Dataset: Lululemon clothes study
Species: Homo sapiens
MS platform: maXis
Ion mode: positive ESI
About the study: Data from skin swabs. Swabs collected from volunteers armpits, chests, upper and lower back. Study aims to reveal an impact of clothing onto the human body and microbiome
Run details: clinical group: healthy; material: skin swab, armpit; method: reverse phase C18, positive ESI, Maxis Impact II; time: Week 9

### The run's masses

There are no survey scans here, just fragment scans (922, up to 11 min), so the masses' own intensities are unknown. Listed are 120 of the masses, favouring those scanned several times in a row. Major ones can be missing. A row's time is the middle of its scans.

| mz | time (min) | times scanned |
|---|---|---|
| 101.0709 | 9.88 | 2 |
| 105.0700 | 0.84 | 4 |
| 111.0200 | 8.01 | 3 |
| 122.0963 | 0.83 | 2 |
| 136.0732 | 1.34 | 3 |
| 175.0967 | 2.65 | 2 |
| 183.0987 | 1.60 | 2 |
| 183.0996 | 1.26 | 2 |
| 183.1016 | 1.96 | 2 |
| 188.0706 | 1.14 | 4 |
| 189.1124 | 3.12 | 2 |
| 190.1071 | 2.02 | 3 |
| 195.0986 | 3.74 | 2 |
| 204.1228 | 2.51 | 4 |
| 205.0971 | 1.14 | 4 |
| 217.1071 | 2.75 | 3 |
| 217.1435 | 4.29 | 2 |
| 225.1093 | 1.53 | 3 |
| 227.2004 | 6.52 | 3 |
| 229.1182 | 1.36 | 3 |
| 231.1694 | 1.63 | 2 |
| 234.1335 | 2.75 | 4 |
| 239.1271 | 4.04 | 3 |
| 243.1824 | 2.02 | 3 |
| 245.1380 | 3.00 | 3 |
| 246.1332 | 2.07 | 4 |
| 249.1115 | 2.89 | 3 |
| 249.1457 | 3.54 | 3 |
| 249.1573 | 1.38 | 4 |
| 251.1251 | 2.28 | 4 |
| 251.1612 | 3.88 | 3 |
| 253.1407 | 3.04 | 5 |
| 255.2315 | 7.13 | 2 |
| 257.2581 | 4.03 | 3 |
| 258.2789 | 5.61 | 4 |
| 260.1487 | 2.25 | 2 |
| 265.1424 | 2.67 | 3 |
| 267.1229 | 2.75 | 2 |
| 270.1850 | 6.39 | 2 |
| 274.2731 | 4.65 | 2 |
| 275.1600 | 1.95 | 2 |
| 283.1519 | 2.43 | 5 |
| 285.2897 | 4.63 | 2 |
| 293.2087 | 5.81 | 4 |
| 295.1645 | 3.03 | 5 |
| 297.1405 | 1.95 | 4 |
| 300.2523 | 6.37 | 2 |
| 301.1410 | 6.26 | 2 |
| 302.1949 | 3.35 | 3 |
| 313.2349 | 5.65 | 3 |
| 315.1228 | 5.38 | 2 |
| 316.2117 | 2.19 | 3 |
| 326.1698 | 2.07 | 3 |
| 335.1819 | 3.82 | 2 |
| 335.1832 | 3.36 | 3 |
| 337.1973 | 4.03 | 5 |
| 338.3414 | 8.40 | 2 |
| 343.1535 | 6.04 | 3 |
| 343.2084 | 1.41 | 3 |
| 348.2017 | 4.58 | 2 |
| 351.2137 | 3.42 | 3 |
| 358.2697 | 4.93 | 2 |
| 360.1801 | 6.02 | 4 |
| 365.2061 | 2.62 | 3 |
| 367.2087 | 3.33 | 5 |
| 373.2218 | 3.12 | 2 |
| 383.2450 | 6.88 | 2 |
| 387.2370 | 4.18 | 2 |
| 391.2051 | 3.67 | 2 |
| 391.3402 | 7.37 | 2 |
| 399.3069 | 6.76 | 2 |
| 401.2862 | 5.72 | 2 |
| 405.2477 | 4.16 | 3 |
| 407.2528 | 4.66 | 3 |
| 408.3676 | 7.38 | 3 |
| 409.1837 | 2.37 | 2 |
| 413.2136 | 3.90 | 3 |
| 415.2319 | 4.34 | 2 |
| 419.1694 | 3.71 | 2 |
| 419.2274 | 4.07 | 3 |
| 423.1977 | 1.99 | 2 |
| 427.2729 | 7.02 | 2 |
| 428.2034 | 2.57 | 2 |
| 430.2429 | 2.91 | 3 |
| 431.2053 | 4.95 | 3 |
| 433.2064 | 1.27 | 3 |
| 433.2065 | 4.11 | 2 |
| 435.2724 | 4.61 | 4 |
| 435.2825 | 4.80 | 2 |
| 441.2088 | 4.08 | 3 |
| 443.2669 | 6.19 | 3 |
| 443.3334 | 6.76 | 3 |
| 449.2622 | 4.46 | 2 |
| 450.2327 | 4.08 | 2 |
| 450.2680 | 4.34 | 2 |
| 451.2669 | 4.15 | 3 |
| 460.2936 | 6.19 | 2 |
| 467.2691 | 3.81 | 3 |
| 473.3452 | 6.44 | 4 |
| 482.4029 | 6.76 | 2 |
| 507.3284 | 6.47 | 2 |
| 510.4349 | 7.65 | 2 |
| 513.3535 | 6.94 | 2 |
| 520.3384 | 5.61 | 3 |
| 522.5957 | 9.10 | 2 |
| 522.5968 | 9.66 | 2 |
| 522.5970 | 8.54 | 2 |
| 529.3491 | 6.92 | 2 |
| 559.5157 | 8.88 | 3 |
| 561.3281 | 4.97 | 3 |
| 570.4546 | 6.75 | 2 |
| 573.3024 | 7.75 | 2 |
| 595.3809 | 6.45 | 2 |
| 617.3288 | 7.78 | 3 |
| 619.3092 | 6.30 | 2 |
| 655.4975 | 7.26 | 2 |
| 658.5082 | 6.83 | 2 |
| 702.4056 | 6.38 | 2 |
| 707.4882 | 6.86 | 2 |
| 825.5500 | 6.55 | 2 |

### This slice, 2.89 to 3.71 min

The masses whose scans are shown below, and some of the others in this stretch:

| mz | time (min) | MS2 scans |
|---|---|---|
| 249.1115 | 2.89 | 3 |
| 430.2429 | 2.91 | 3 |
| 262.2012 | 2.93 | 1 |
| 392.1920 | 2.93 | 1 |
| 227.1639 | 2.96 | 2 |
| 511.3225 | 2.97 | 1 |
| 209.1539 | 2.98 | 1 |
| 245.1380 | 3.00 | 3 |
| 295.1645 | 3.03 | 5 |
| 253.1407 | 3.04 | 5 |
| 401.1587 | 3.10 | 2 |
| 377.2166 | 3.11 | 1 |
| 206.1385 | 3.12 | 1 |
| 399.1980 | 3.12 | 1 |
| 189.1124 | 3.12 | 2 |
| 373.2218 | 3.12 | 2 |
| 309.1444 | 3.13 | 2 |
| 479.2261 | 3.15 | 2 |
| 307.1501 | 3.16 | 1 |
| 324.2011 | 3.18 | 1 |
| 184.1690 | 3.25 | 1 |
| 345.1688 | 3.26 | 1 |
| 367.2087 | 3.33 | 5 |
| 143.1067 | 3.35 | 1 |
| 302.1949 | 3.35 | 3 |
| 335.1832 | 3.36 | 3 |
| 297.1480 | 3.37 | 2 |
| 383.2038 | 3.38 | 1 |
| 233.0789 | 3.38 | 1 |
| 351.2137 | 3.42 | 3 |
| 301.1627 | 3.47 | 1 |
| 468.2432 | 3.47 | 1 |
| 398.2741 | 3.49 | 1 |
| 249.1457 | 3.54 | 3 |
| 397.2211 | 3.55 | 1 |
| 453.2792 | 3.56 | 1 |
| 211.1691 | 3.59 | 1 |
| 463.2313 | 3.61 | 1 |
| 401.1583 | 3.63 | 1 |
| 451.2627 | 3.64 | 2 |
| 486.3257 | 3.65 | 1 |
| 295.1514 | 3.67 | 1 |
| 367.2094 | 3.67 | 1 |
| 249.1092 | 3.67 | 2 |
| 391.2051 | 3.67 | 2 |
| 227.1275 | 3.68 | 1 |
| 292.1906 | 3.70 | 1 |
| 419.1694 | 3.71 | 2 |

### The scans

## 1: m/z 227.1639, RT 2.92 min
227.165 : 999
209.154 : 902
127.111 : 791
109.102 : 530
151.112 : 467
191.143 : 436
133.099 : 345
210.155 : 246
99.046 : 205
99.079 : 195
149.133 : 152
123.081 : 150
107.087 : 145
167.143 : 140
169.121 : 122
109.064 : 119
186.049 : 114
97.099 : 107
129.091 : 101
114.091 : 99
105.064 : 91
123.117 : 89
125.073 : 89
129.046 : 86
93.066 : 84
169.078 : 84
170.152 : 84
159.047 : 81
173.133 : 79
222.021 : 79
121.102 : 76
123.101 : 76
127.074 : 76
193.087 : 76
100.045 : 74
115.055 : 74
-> Composition C13H23O3+; not identified further.
Peaks: 99.046 C5H7O2+ | 99.079 C6H11O+ | 107.087 C8H11+ | 109.064 C7H9O+ | 109.102 C8H13+ | 115.055 C9H7+ | 121.102 C9H13+ | 123.081 C8H11O+ | 123.117 C9H15+ | 127.074 C7H11O2+ | 127.111 C8H15O+ | 129.091 C7H13O2+ | 149.133 C11H17+ | 151.112 C10H15O+ | 167.143 C11H19O+ | 169.121 C10H17O2+ | 173.133 C13H17+ | 191.143 C13H19O+ | 209.154 C13H21O2+ | 227.165 precursor

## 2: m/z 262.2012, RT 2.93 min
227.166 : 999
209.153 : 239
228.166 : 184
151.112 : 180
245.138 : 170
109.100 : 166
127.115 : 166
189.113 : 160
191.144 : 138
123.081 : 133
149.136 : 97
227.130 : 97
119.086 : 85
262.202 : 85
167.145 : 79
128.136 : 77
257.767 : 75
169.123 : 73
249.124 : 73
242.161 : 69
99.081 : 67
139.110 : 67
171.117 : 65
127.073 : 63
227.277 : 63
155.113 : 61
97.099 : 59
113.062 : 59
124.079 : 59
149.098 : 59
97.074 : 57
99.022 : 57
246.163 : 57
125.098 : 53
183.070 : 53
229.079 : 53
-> C13H28NO4+; most likely C13H24O4 as [M+NH4]+. No structure assigned.
Peaks: 99.081 C6H11O+ | 109.100 C8H13+ | 119.086 C9H11+ | 123.081 C8H11O+ | 151.112 C10H15O+ | 167.145 C11H19O+ | 169.123 C10H17O2+ | 189.113 C9H17O4+ | 191.144 C13H19O+ | 209.153 C13H21O2+ | 227.166 C13H23O3+ | 262.202 precursor

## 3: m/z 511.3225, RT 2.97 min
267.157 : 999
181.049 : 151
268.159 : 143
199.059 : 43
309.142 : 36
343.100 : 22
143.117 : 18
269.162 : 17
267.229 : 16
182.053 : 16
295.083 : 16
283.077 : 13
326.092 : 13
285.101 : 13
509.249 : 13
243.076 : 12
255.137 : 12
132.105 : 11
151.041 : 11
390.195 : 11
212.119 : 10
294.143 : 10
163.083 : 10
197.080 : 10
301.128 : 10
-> Appears at about the same time as scan 2, and the two masses fit one molecule, C13H24O4, as [M+NH4]+ there and [2M+Na]+ here. That would make the ion C26H48NaO8+.

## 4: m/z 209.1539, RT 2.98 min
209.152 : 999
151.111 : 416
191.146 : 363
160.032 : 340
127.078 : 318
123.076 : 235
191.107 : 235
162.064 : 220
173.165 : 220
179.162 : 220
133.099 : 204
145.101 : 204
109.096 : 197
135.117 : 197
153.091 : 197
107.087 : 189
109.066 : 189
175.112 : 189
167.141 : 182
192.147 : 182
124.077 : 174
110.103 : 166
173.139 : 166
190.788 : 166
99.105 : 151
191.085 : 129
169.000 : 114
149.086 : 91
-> C13H21O2+; most likely C13H20O2 as [M+H]+. No structure assigned. Some main peaks are unassigned, so the spectrum may be mixed.

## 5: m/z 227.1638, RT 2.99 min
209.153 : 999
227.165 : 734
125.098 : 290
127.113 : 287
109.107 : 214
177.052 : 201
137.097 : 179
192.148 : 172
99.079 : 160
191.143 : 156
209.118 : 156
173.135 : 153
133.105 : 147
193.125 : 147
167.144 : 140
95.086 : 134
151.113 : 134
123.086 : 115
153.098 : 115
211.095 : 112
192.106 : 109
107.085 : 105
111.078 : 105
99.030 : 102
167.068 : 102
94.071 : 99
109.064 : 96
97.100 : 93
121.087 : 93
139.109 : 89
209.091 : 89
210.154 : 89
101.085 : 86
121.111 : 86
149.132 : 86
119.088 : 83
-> Comes out with scan 2, and the two masses fit one molecule, C13H24O4, as [M+NH4]+ there and [M+H-H2O]+ here. That would make the ion C13H23O3+.
Peaks: 95.086 C7H11+ | 97.100 C7H13+ | 99.079 C6H11O+ | 107.085 C8H11+ | 109.064 C7H9O+ | 121.087 C5H13O3+ | 125.098 C8H13O+ | 127.113 C8H15O+ | 137.097 C9H13O+ | 149.132 C11H17+ | 151.113 C10H15O+ | 167.144 C11H19O+ | 191.143 C13H19O+ | 209.153 C13H21O2+ | 227.165 precursor

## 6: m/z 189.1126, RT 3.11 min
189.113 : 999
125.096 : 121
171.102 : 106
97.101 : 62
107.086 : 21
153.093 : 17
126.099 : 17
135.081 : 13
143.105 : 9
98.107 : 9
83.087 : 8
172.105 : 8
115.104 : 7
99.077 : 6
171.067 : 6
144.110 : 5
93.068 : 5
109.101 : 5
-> [M+H]+ of Azelaic acid (C9H16O4); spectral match. O=C(O)CCCCCCCC(=O)O In shorthand, FA 9:1;O2. Compound class: Fatty Acyls.
Peaks: 83.087 C6H11+ | 97.101 C7H13+ | 107.086 C8H11+ | 125.096 C8H13O+ | 135.081 C9H11O+ | 143.105 C8H15O2+ | 153.093 C9H13O2+ | 171.102 C9H15O3+ | 189.113 precursor

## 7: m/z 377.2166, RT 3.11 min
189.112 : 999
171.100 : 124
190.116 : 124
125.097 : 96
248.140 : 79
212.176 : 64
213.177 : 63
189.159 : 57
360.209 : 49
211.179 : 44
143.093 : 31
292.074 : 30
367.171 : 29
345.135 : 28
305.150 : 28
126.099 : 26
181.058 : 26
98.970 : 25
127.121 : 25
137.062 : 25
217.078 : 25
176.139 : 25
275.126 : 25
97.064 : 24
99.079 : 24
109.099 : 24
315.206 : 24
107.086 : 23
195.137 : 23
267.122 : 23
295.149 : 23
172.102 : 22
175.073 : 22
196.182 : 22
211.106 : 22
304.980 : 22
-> Appears at about the same time as scan 6, and together they fit one molecule, C9H16O4, as [M+H]+ there and [2M+H]+ here. Likely Azelaic acid, O=C(O)CCCCCCCC(=O)O (C9H16O4, [2M+H]+). Class: Fatty Acyls. Another ion of the same compound would help confirm this.
Peaks: 125.097 C8H13O+ | 171.100 C9H15O3+ (*C(=O)CCCCCCCC(=O)O) | 189.112 C9H17O4+

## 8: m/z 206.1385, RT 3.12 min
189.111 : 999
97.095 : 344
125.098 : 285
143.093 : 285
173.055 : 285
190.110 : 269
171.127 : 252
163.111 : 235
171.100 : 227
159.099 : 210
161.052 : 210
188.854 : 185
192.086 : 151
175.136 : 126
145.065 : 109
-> Elutes with scan 6, and the two masses fit one molecule, C9H16O4, as [M+H]+ there and [M+NH4]+ here. That would make the ion C9H20NO4+.
Peaks: 125.098 C8H13O+ | 171.100 C9H15O3+ | 189.111 C9H17O4+ | 190.110 C8H16NO4+

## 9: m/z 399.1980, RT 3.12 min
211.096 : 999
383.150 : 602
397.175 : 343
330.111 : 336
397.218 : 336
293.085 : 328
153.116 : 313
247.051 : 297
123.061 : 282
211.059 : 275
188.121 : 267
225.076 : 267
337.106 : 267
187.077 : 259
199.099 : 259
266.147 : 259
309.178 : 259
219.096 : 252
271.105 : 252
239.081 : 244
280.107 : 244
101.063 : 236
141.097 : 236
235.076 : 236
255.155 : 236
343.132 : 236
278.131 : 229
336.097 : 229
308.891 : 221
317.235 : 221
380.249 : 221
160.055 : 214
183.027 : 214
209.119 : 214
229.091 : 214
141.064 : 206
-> Comes out with scan 6, and the two masses fit one molecule, C9H16O4, as [M+H]+ there and [2M+Na]+ here. That would make the ion C18H32NaO8+.

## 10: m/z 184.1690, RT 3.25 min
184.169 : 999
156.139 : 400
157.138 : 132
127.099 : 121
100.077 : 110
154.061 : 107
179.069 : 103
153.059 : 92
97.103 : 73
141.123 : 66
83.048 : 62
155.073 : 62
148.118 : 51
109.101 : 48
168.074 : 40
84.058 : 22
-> C11H22NO+; most likely C11H21NO as [M+H]+. No structure assigned.
Peaks: 83.048 C5H7O+ | 97.103 C7H13+ | 100.077 C5H10NO+ | 109.101 C8H13+ | 156.139 C9H18NO+ | 184.169 precursor

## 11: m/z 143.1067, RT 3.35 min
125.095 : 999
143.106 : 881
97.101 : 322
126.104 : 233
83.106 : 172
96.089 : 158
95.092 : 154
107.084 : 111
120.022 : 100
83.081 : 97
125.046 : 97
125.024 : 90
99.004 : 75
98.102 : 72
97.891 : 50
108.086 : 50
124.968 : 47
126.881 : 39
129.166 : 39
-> C8H15O2+; most likely C8H14O2 as [M+H]+. No structure assigned.
Possible structures for C8H14O2 [M+H]+ (probability): CCCC1CCCC(=O)O1 25% | 5,5,6-trimethyloxan-2-one, CC1OC(=O)CCC1(C)C 6% | 3-methoxy-2-methylidenecyclohexan-1-ol, C=C1C(O)CCCC1OC 4% | gamma-Octanolactone, CCCCC1CCC(=O)O1 3% | not listed 62%
Peaks: 97.101 C7H13+ | 107.084 C8H11+ | 125.095 C8H13O+ | 143.106 precursor

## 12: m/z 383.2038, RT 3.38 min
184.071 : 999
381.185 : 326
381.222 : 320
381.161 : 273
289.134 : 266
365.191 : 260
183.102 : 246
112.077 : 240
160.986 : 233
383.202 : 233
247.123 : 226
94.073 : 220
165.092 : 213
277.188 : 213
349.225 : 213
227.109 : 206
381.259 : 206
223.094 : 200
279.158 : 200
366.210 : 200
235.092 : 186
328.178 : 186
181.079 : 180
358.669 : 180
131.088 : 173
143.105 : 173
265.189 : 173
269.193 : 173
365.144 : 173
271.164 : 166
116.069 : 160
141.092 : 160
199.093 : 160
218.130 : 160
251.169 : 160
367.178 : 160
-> Mass differences fit H2O to 365.191. Low-mass fragments fit 116.069 C5H10NO2+.

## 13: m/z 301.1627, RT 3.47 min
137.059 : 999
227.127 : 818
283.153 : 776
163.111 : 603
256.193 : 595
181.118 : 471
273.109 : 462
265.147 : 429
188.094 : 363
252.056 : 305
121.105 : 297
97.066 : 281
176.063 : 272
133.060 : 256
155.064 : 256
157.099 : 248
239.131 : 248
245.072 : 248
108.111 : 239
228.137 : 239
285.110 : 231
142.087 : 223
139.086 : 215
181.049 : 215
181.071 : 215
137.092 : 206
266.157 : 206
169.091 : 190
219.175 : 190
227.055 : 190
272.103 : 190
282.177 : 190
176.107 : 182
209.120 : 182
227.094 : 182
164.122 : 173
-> Mass differences fit H2O to 283.153.

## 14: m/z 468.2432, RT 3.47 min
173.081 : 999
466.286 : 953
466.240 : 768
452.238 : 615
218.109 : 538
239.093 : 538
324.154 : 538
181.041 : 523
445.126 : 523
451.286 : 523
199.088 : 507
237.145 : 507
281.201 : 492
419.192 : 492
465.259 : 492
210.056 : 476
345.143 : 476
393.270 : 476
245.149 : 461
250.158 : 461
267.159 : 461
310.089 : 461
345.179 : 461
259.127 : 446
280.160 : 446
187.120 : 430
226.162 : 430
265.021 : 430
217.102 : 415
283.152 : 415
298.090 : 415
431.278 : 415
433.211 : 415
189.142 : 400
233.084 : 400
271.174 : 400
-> Composition C20H38NO11+; not identified further. A better scan would help confirm this.

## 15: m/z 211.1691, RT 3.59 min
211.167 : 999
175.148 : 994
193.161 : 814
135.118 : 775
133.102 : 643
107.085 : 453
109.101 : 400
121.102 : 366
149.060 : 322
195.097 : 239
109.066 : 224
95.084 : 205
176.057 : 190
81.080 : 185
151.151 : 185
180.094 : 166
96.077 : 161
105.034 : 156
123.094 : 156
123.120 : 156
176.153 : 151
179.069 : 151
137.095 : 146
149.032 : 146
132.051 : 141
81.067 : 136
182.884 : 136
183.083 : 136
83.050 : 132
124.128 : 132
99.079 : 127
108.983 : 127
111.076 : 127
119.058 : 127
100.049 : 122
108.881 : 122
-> Composition C13H23O2+; not identified further.
Peaks: 83.050 C5H7O+ | 95.084 C7H11+ | 99.079 C6H11O+ | 107.085 C8H11+ | 109.066 C7H9O+ | 109.101 C8H13+ | 121.102 C9H13+ | 133.102 C10H13+ | 135.118 C10H15+ | 137.095 C9H13O+ | 175.148 C13H19+ | 193.161 C13H21O+ | 211.167 precursor

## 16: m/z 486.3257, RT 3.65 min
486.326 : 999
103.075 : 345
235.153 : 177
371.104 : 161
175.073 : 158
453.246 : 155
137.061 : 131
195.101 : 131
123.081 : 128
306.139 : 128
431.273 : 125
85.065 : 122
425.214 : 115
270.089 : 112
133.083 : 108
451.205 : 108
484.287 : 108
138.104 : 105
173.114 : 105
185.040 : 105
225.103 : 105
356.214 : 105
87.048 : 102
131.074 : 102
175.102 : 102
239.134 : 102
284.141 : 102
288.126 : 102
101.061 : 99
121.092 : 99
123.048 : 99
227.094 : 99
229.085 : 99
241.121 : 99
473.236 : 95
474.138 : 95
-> Low-mass fragments fit 101.061 C5H9O2+.

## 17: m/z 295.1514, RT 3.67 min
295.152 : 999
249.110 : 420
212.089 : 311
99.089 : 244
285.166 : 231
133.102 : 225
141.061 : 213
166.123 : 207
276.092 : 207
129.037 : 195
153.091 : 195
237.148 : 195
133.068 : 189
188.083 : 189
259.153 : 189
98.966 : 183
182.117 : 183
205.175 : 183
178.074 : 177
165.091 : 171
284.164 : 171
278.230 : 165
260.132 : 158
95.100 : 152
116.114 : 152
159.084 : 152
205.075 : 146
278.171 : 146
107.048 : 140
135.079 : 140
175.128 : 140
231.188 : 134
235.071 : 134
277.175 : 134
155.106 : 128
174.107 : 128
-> Tentative composition C16H23O5+. A better scan would help confirm this. Some main peaks are unassigned, so the spectrum may be mixed.

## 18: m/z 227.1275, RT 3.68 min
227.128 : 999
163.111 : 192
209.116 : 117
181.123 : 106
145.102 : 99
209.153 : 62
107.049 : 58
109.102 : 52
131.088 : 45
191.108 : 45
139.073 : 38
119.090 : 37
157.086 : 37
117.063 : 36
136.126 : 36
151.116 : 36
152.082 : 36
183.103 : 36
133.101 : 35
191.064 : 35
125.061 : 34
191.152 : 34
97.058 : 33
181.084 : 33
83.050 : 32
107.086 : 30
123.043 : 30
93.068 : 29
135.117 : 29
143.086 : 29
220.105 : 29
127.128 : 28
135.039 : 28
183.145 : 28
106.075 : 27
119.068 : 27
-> Composition C12H19O4+; not identified further.
Peaks: 83.050 C5H7O+ | 107.049 C7H7O+ | 107.086 C8H11+ | 109.102 C8H13+ | 119.068 C5H11O3+ | 123.043 C7H7O2+ | 125.061 C7H9O2+ | 131.088 C10H11+ | 133.101 C10H13+ | 135.117 C10H15+ | 143.086 C11H11+ | 145.102 C11H13+ | 157.086 C8H13O3+ | 163.111 C11H15O+ | 181.084 C10H13O3+ | 181.123 C11H17O2+ | 183.103 C10H15O3+ | 191.108 C12H15O2+ | 209.116 C12H17O3+ | 227.128 precursor

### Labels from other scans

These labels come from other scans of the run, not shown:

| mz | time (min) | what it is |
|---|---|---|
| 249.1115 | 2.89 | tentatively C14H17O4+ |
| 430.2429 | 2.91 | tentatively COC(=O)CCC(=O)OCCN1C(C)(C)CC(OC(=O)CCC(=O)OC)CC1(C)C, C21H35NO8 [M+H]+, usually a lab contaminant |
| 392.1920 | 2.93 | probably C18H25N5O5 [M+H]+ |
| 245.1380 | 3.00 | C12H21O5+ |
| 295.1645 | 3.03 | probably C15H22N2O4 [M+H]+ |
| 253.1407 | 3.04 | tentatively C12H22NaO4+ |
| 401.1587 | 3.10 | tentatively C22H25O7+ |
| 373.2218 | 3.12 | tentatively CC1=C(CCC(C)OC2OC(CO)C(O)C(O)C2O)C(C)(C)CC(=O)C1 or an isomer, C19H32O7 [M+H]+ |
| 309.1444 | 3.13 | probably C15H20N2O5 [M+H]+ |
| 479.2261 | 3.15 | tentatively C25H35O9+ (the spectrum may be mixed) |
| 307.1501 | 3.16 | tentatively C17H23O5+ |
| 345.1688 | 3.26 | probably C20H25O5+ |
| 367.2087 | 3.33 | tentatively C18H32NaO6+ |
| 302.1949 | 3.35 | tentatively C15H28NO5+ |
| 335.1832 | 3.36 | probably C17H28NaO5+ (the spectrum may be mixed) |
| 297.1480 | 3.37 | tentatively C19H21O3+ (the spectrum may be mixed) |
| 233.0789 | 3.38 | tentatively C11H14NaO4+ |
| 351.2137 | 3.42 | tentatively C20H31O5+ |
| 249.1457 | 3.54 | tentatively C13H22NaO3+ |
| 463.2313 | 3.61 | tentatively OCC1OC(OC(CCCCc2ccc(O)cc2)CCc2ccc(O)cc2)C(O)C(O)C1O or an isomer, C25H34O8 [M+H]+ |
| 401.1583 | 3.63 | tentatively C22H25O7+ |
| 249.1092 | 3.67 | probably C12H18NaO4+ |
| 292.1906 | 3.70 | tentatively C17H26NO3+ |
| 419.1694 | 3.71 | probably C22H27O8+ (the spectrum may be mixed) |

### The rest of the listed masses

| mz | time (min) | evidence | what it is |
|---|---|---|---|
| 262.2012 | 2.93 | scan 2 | probably C13H24O4 [M+NH4]+ |
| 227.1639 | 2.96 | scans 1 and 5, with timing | probably [M+H-H2O]+ of the molecule that gives 262.2012 (C13H24O4) |
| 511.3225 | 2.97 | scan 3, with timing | probably [2M+Na]+ of the molecule that gives 262.2012 (C13H24O4) |
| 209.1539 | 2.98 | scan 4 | probably C13H20O2 [M+H]+ (the spectrum may be mixed) |
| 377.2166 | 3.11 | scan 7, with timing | probably [2M+H]+ of the molecule that gives 189.1124 (putatively Azelaic acid) |
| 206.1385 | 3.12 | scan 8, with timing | probably [M+NH4]+ of the molecule that gives 189.1124 (putatively Azelaic acid) |
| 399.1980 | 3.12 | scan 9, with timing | probably [2M+Na]+ of the molecule that gives 189.1124 (putatively Azelaic acid) |
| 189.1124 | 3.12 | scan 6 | putatively Azelaic acid, C9H16O4 [M+H]+ |
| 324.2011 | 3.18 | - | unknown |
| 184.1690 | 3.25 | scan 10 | probably C11H21NO [M+H]+ |
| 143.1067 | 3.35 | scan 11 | probably C8H14O2 [M+H]+ |
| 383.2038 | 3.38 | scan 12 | unknown |
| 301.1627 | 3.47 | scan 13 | unknown |
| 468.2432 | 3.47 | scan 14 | probably C20H38NO11+ |
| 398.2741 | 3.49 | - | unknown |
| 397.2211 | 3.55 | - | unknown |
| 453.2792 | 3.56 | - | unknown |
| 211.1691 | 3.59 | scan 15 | C13H23O2+ |
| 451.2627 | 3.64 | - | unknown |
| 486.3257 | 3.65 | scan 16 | unknown |
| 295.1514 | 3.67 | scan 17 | tentatively C16H23O5+ (the spectrum may be mixed) |
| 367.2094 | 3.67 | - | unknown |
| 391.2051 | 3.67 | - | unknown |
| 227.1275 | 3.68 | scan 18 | C12H19O4+ |

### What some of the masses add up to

- At 2.93 min, 3 masses probably come from one molecule, C13H24O4: 262.2012 [M+NH4]+, 227.1639 [M+H-H2O]+ and 511.3225 [2M+Na]+.
- At 3.12 min, 4 masses probably come from one molecule, putatively Azelaic acid (C9H16O4): 189.1124 [M+H]+, 206.1385 [M+NH4]+, 377.2166 [2M+H]+ and 399.1980 [2M+Na]+.